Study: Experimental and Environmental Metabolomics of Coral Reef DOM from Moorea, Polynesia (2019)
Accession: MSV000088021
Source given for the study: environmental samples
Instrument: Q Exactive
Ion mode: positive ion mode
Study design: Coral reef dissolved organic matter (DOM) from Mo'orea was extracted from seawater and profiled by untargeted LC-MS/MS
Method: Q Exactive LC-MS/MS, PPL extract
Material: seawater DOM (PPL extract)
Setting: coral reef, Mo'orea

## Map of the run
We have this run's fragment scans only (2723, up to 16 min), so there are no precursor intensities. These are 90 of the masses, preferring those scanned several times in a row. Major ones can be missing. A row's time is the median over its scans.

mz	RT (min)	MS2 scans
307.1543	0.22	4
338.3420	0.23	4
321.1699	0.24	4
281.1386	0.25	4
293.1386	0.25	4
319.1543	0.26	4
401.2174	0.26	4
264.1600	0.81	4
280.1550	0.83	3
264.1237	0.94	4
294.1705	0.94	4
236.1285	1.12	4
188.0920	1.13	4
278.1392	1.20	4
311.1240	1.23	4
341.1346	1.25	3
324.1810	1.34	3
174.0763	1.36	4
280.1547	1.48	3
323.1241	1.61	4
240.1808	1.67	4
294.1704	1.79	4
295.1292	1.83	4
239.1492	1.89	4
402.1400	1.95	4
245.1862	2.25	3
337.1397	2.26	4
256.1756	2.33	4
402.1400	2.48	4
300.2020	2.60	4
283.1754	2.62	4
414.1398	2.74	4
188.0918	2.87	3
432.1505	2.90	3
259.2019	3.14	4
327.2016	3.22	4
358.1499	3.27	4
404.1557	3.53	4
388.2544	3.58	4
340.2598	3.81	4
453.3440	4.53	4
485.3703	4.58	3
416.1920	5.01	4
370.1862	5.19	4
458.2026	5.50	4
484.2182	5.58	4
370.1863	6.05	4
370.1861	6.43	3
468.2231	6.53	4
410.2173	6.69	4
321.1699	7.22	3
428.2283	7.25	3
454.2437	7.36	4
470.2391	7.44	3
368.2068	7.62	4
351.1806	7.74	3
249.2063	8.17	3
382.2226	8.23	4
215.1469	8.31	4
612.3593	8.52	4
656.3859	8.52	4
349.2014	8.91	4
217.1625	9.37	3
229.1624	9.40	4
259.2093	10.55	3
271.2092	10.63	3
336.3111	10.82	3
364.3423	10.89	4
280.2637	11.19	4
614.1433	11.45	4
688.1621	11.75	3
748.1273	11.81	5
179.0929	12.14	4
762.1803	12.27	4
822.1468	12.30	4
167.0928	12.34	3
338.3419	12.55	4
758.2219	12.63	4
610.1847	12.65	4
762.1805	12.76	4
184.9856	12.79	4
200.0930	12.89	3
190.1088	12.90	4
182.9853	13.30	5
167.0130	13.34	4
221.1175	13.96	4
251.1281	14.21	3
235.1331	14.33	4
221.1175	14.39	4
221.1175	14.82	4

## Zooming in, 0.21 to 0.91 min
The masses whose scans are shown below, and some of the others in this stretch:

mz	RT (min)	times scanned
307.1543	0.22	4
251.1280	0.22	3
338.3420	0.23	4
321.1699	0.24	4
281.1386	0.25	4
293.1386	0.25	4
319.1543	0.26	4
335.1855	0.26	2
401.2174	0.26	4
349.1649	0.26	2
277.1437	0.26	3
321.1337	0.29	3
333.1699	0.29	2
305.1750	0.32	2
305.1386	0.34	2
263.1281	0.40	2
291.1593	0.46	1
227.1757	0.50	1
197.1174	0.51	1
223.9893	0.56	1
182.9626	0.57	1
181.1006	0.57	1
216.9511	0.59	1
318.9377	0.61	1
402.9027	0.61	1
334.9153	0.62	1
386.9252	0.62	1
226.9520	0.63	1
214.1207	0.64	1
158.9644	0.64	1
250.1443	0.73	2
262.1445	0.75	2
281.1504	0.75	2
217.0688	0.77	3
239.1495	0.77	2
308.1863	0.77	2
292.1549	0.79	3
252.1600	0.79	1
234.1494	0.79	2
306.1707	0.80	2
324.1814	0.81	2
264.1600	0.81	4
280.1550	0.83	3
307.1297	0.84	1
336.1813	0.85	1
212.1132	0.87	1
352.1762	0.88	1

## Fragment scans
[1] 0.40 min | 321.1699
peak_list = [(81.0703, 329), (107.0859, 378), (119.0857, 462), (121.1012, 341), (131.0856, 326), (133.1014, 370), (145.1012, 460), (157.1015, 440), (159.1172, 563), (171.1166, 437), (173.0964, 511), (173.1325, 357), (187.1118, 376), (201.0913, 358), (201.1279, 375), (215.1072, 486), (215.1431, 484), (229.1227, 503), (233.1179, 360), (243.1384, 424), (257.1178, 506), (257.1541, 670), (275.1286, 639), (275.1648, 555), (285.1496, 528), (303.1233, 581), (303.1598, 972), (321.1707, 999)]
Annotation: The ion is C18H25O5+. (p = 1.00).
Fragment ions: 81.0703: C6H9+; 107.0859: C8H11+; 119.0857: C9H11+; 121.1012: C9H13+; 131.0856: C10H11+; 133.1014: C10H13+; 145.1012: C11H13+; 157.1015: C12H13+; 159.1172: C12H15+; 171.1166: C13H15+; 173.0964: C12H13O+; 173.1325: C13H17+; 187.1118: C13H15O+; 201.0913: C13H13O2+; 201.1279: C14H17O+; 215.1072: C14H15O2+; 215.1431: C15H19O+; 229.1227: C15H17O2+ loss of C3H8O3; 233.1179: C14H17O3+ loss of C4H8O2; 243.1384: C16H19O2+ loss of C2H6O3; 257.1178: C16H17O3+; 257.1541: C17H21O2+ loss of CH2O2 + H2O; 275.1286: C16H19O4+ loss of C2H6O; 275.1648: C17H23O3+ loss of CH2O2; 285.1496: C18H21O3+ loss of 2 H2O; 303.1598: C18H23O4+ loss of H2O; 321.1707: precursor

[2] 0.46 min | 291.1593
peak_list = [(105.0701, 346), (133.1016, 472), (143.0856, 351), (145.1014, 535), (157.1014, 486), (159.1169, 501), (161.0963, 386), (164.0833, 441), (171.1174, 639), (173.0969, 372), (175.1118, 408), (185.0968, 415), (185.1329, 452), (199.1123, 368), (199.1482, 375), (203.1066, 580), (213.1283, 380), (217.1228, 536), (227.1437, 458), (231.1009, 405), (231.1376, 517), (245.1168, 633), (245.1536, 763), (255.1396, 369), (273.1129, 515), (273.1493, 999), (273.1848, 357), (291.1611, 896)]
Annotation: The ion is C17H23O4+. (p = 1.00).
Fragment ions: 105.0701: C8H9+; 133.1016: C10H13+; 143.0856: C11H11+; 145.1014: C11H13+; 157.1014: C12H13+; 159.1169: C12H15+; 161.0963: C11H13O+; 164.0833: C10H12O2+•; 171.1174: C13H15+; 173.0969: C12H13O+; 175.1118: C12H15O+; 185.0968: C13H13O+; 185.1329: C14H17+; 199.1123: C14H15O+ loss of C3H8O3; 199.1482: C15H19+ loss of C2H4O4; 203.1066: C13H15O2+ loss of C4H8O2; 213.1283: C15H17O+ loss of C2H6O3; 217.1228: C14H17O2+ loss of C3H6O2; 227.1437: C16H19O+ loss of CH2O2 + H2O; 231.1009: C14H15O3+ loss of C3H8O; 231.1376: C15H19O2+ loss of C2H4O2; 245.1168: C15H17O3+ loss of C2H6O; 245.1536: C16H21O2+ loss of CH2O2; 273.1493: C17H21O3+ loss of H2O; 291.1611: precursor

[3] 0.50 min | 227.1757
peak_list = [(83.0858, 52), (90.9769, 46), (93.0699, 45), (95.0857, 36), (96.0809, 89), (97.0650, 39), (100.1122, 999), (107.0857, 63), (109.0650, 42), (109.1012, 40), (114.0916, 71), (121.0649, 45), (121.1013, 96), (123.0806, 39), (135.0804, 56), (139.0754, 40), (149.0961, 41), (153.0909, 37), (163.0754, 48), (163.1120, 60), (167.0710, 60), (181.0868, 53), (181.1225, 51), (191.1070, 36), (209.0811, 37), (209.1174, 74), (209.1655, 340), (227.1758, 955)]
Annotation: The ion is C12H23N2O2+. (p = 0.97).
Fragment ions: 83.0858: C6H11+; 93.0699: C7H9+; 96.0809: C6H10N+; 100.1122: C6H14N+; 107.0857: C8H11+; 109.0650: C7H9O+; 114.0916: C6H12NO+; 121.0649: C8H9O+; 121.1013: C9H13+; 135.0804: C9H11O+; 149.0961: C10H13O+; 163.1120: C11H15O+; 181.1225: C11H17O2+ loss of CH6N2; 209.1655: C12H21N2O+ loss of H2O; 227.1758: precursor

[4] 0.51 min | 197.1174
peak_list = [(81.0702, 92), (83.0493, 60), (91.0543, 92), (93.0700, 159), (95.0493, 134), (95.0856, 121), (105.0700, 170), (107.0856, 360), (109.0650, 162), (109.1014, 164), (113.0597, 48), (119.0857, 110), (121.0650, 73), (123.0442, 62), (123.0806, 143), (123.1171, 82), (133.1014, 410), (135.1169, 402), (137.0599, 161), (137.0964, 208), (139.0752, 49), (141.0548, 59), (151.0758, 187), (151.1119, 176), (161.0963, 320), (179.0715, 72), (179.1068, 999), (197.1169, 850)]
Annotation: Tentative: Loliolide (C11H16O3, [M+H]+), CC1(C)CC(O)CC2(C)OC(=O)C=C12, or a close isomer.
Fragment ions: 81.0702: C6H9+; 83.0493: C5H7O+; 91.0543: C7H7+; 93.0700: C7H9+; 95.0493: C6H7O+; 95.0856: C7H11+; 105.0700: C8H9+ loss of C3H8O3; 107.0856: C8H11+ loss of C3H6O3; 109.0650: C7H9O+ loss of C4H8O2; 109.1014: C8H13+ loss of C3H4O3; 113.0597: C6H9O2+ loss of C5H8O; 119.0857: C9H11+ loss of C2H6O3; 121.0650: C8H9O+ loss of C3H8O2; 123.0442: C7H7O2+ loss of C4H10O; 123.0806: C8H11O+ loss of C3H6O2; 123.1171: C9H15+ loss of C2H2O3; 133.1014: C10H13+ loss of CH2O2 + H2O; 135.1169: C10H15+ loss of CH2O3; 137.0599: C8H9O2+ loss of C3H8O; 137.0964: C9H13O+ loss of C2H4O2; 151.0758: C9H11O2+ loss of C2H6O; 151.1119: C10H15O+ loss of CH2O2; 161.0963: C11H13O+ loss of 2 H2O; 179.1068: C11H15O2+ loss of H2O; 197.1169: precursor

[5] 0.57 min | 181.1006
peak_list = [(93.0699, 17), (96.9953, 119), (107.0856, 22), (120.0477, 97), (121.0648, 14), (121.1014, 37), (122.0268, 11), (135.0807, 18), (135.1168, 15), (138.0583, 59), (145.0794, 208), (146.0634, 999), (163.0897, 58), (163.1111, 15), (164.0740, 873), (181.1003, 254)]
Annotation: C6H17N2O2S+; most likely C6H16N2O2S as [M+H]+. No structure assigned. (p = 0.77).
Fragment ions: 120.0477: C4H10NOS+ loss of C2H7NO; 138.0583: C4H12NO2S+ loss of C2H5N; 145.0794: C6H13N2S+ loss of 2 H2O; 146.0634: C6H12NOS+ loss of H2O + NH3; 163.0897: C6H15N2OS+ loss of H2O; 164.0740: C6H14NO2S+ loss of NH3; 181.1003: precursor

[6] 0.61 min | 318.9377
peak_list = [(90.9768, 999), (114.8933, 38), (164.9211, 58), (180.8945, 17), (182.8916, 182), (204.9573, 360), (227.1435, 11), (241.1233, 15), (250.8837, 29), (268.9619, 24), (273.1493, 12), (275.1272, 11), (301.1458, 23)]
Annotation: Reads as inorganic or metal-containing ion. (p = 0.80)

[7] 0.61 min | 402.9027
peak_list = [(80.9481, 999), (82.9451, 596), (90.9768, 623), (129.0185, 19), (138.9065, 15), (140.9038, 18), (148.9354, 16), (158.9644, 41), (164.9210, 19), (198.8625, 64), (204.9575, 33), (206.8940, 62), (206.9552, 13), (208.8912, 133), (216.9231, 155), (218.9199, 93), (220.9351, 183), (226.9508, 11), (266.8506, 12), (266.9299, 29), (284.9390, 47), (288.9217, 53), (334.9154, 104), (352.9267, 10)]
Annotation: Reads as inorganic or metal-containing ion. (p = 0.80)

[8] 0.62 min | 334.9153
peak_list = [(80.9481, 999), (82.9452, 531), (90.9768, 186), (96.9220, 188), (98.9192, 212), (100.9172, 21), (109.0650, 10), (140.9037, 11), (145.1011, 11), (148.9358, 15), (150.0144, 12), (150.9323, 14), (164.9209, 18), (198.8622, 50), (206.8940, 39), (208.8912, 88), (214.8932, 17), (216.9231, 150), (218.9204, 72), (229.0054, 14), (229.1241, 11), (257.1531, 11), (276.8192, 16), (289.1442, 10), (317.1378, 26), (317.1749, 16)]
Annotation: Reads as inorganic or metal-containing ion. (p = 0.80)

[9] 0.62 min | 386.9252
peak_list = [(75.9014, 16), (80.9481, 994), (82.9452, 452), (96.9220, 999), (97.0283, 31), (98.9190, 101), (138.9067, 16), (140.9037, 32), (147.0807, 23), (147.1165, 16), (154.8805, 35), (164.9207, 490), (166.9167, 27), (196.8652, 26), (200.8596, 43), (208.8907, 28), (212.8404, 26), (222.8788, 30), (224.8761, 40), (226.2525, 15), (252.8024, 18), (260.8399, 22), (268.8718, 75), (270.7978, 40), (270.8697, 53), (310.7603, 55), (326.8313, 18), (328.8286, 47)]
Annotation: Reads as inorganic or metal-containing ion. (p = 0.80)

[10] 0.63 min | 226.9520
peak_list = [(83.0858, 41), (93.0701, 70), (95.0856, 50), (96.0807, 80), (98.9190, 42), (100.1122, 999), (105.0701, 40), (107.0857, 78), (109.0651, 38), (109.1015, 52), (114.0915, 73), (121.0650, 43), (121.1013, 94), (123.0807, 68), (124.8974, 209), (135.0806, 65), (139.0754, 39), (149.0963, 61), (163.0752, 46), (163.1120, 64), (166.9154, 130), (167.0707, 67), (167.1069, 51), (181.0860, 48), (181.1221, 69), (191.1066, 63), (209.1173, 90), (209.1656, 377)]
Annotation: Reads as salt cluster ion. A better scan would help confirm this. (p = 0.95)

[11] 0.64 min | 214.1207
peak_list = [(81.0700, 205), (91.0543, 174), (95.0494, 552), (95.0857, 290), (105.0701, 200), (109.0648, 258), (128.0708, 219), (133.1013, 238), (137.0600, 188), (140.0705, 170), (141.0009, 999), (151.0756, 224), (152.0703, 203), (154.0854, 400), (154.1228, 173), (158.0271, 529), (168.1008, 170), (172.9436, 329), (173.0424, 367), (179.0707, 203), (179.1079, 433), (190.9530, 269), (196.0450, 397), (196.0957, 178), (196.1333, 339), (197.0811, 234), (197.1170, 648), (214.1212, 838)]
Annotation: The ion is C12H17NNaO+. This ion alone may not settle the call.

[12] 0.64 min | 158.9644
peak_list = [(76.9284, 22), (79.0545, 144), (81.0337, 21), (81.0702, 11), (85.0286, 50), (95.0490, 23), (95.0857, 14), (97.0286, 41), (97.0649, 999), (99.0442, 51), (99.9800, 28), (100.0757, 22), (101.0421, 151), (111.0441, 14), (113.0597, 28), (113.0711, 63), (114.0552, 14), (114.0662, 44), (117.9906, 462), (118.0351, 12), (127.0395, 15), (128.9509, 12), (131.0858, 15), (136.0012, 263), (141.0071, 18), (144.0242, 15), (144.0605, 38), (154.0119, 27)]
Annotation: Reads as salt cluster ion. A better scan would help confirm this. (p = 0.78)

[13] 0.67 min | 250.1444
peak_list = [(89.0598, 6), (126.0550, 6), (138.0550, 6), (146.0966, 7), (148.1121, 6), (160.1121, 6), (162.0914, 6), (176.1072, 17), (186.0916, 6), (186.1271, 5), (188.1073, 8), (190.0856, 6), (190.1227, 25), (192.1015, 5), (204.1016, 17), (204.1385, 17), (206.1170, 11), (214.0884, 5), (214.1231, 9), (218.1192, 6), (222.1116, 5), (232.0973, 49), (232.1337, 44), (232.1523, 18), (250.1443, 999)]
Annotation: The ion is C14H20NO3+. (p = 0.95).
Fragment ions: 126.0550: C6H8NO2+; 138.0550: C7H8NO2+; 146.0966: C10H12N+; 148.1121: C10H14N+; 160.1121: C11H14N+ loss of C3H6O3; 162.0914: C10H12NO+ loss of C4H8O2; 176.1072: C11H14NO+ loss of C3H6O2; 186.0916: C12H12NO+; 186.1271: C13H16N+ loss of CH2O2 + H2O; 188.1073: C12H14NO+ loss of C2H6O2; 190.0856: C11H12NO2+ loss of C3H8O; 190.1227: C12H16NO+ loss of C2H4O2; 192.1015: C11H14NO2+ loss of C3H6O; 204.1016: C12H14NO2+ loss of C2H6O; 204.1385: C13H18NO+ loss of CH2O2; 206.1170: C12H16NO2+ loss of C2H4O; 214.1231: C14H16NO+ loss of 2 H2O; 232.1337: C14H18NO2+ loss of H2O; 250.1443: precursor

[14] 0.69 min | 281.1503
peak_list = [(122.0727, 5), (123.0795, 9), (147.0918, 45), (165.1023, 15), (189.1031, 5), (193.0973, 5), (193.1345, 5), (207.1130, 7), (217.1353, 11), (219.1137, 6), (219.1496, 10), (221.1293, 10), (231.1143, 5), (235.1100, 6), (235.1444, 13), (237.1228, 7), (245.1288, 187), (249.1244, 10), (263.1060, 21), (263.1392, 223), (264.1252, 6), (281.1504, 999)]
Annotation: The ion is C14H21N2O4+. (p = 0.99).
Fragment ions: 147.0918: C9H11N2+; 165.1023: C9H13N2O+; 219.1496: C13H19N2O+ loss of CH2O3; 221.1293: C12H17N2O2+ loss of C2H4O2; 235.1444: C13H19N2O2+ loss of CH2O2; 245.1288: C14H17N2O2+ loss of 2 H2O; 249.1244: C13H17N2O3+ loss of CH4O; 263.1392: C14H19N2O3+ loss of H2O; 281.1504: precursor

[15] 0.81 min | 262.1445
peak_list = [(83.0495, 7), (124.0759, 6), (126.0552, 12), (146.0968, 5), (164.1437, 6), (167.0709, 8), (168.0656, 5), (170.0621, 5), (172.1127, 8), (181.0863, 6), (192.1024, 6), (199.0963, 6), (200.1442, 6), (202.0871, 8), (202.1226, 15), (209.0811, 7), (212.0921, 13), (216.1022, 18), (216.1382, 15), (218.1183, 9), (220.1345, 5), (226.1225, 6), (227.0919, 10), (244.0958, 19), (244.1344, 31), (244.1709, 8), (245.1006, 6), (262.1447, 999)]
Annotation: The ion is C15H20NO3+. (p = 0.99).
Structure candidates for C15H19NO3 [M+H]+, most likely first: O=C1C=C2C(CCN3C(=O)CC4CCCCC243)CO1: 0.32; CC1=C2CC34OC3(C)CC3NC34C(C)CC2OC1=O: 0.10; none of these: 0.58
Fragment ions: 83.0495: C5H7O+; 124.0759: C7H10NO+; 126.0552: C6H8NO2+; 146.0968: C10H12N+; 164.1437: C11H18N+ loss of C4H2O3; 167.0709: C9H11O3+ loss of C6H9N; 168.0656: C8H10NO3+ loss of C7H10; 172.1127: C12H14N+ loss of C3H6O3; 181.0863: C10H13O3+ loss of C5H7N; 192.1024: C11H14NO2+ loss of C4H6O; 200.1442: C14H18N+ loss of CH2O3; 202.0871: C12H12NO2+ loss of C3H8O; 202.1226: C13H16NO+ loss of C2H4O2; 216.1022: C13H14NO2+ loss of C2H6O; 216.1382: C14H18NO+ loss of CH2O2; 218.1183: C13H16NO2+ loss of C2H4O; 220.1345: C13H18NO2+ loss of C2H2O; 226.1225: C15H16NO+ loss of 2 H2O; 244.1344: C15H18NO2+ loss of H2O; 262.1447: precursor

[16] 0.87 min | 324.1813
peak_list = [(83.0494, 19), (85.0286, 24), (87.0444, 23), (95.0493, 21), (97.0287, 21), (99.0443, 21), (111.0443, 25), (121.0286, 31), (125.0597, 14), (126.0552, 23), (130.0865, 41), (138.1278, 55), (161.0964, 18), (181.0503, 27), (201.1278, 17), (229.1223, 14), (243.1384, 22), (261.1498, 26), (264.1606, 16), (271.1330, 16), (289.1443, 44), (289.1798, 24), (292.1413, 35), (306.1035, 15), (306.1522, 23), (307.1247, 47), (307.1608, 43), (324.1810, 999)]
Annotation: Ion formula probably C17H26NO5+. (p = 0.66).
Fragment ions: 83.0494: C5H7O+; 85.0286: C4H5O2+; 87.0444: C4H7O2+; 95.0493: C6H7O+; 97.0287: C5H5O2+; 99.0443: C5H7O2+; 111.0443: C6H7O2+; 121.0286: C7H5O2+; 125.0597: C7H9O2+; 126.0552: C6H8NO2+; 130.0865: C6H12NO2+; 138.1278: C9H16N+; 161.0964: C11H13O+; 181.0503: C9H9O4+; 201.1278: C14H17O+; 229.1223: C15H17O2+; 243.1384: C16H19O2+; 261.1498: C16H21O3+ loss of CH5NO2; 264.1606: C15H22NO3+ loss of C2H4O2; 271.1330: C17H19O3+ loss of 2 H2O + NH3; 289.1443: C17H21O4+ loss of H2O + NH3; 324.1810: precursor

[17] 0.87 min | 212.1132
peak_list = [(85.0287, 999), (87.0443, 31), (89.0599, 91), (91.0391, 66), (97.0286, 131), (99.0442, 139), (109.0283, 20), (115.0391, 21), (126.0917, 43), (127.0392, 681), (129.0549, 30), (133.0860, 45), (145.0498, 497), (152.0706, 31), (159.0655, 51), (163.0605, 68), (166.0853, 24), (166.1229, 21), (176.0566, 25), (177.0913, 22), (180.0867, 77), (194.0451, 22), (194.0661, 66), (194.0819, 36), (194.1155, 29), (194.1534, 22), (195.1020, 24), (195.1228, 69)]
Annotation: C7H18NO6+; most likely C7H14O6 as [M+NH4]+. No structure assigned. (p = 0.96). Likely class: Organooxygen compounds.
Structure candidates for C7H14O6 [M+NH4]+, most likely first: Methyl beta-galactoside, COC1OC(CO)C(O)C(O)C1O: 0.49; 1-(5-hydroxy-4-methoxy-1,3-dioxan-2-yl)ethane-1,2-diol, COC1OC(C(O)CO)OCC1O: 0.11; none of these: 0.40
Fragment ions: 85.0287: C4H5O2+; 89.0599: C4H9O2+; 91.0391: C3H7O3+; 97.0286: C5H5O2+; 99.0442: C5H7O2+; 127.0392: C6H7O3+; 133.0860: C6H13O3+ loss of CH5NO3; 145.0498: C6H9O4+; 159.0655: C7H11O4+ loss of 2 H2O + NH3; 163.0605: C6H11O5+; 180.0867: C6H14NO5+ loss of CH4O

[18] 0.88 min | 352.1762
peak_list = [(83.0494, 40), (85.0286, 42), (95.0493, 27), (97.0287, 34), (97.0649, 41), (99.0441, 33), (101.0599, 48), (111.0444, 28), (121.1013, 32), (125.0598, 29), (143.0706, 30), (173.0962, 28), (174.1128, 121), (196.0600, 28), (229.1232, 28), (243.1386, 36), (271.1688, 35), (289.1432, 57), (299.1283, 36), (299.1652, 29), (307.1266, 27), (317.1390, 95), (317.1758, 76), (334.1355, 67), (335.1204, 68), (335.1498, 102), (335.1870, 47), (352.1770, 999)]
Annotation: Ion formula probably C18H26NO6+. A better scan would help confirm this. (p = 0.80).
Fragment ions: 83.0494: C5H7O+; 85.0286: C4H5O2+; 95.0493: C6H7O+; 97.0287: C5H5O2+; 97.0649: C6H9O+; 99.0441: C5H7O2+; 101.0599: C5H9O2+; 111.0444: C6H7O2+; 121.1013: C9H13+; 125.0598: C7H9O2+; 143.0706: C7H11O3+; 173.0962: C12H13O+; 174.1128: C8H16NO3+; 196.0600: C9H10NO4+; 229.1232: C15H17O2+; 243.1386: C16H19O2+; 289.1432: C17H21O4+ loss of CH5NO2; 299.1283: C18H19O4+ loss of 2 H2O + NH3; 317.1390: C18H21O5+ loss of H2O + NH3; 335.1498: C18H23O6+ loss of NH3; 352.1770: precursor

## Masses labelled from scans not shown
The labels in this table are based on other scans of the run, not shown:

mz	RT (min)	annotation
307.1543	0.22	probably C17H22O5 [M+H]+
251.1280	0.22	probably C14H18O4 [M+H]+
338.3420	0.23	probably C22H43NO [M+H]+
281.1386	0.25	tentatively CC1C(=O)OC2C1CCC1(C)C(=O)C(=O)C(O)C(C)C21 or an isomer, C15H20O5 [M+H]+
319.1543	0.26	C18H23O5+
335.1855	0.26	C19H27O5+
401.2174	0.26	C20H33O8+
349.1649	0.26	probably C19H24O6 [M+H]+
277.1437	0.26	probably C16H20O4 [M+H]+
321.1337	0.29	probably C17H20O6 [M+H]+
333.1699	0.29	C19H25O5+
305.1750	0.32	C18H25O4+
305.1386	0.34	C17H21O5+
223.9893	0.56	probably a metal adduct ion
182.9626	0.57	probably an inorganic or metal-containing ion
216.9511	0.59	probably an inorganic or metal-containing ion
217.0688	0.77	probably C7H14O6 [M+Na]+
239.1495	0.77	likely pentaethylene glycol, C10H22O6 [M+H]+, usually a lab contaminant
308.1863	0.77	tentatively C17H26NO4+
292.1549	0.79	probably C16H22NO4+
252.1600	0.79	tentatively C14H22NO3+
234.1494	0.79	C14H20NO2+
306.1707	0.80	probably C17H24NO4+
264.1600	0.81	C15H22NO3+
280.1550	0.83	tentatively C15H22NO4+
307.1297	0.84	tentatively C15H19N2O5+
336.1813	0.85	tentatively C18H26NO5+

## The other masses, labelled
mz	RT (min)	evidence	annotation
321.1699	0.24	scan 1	C18H25O5+
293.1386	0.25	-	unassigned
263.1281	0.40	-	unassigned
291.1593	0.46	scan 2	C17H23O4+
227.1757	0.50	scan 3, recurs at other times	C12H23N2O2+ (perhaps background, or a peak's tail)
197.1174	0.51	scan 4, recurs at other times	tentatively Loliolide or an isomer, C11H16O3 [M+H]+ (perhaps background, or a peak's tail)
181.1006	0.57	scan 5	probably C6H16N2O2S [M+H]+
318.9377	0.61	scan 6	probably an inorganic or metal-containing ion
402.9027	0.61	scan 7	probably an inorganic or metal-containing ion
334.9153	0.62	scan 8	probably an inorganic or metal-containing ion
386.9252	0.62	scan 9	probably an inorganic or metal-containing ion
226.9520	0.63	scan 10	probably a salt cluster ion
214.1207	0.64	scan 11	probably C12H17NNaO+
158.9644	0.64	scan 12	probably a salt cluster ion
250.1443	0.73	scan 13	C14H20NO3+
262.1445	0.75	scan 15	C15H20NO3+
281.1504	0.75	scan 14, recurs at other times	C14H21N2O4+ (perhaps background, or a peak's tail)
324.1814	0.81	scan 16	tentatively C17H26NO5+
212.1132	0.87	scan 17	probably C7H14O6 [M+NH4]+
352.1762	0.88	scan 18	tentatively C18H26NO6+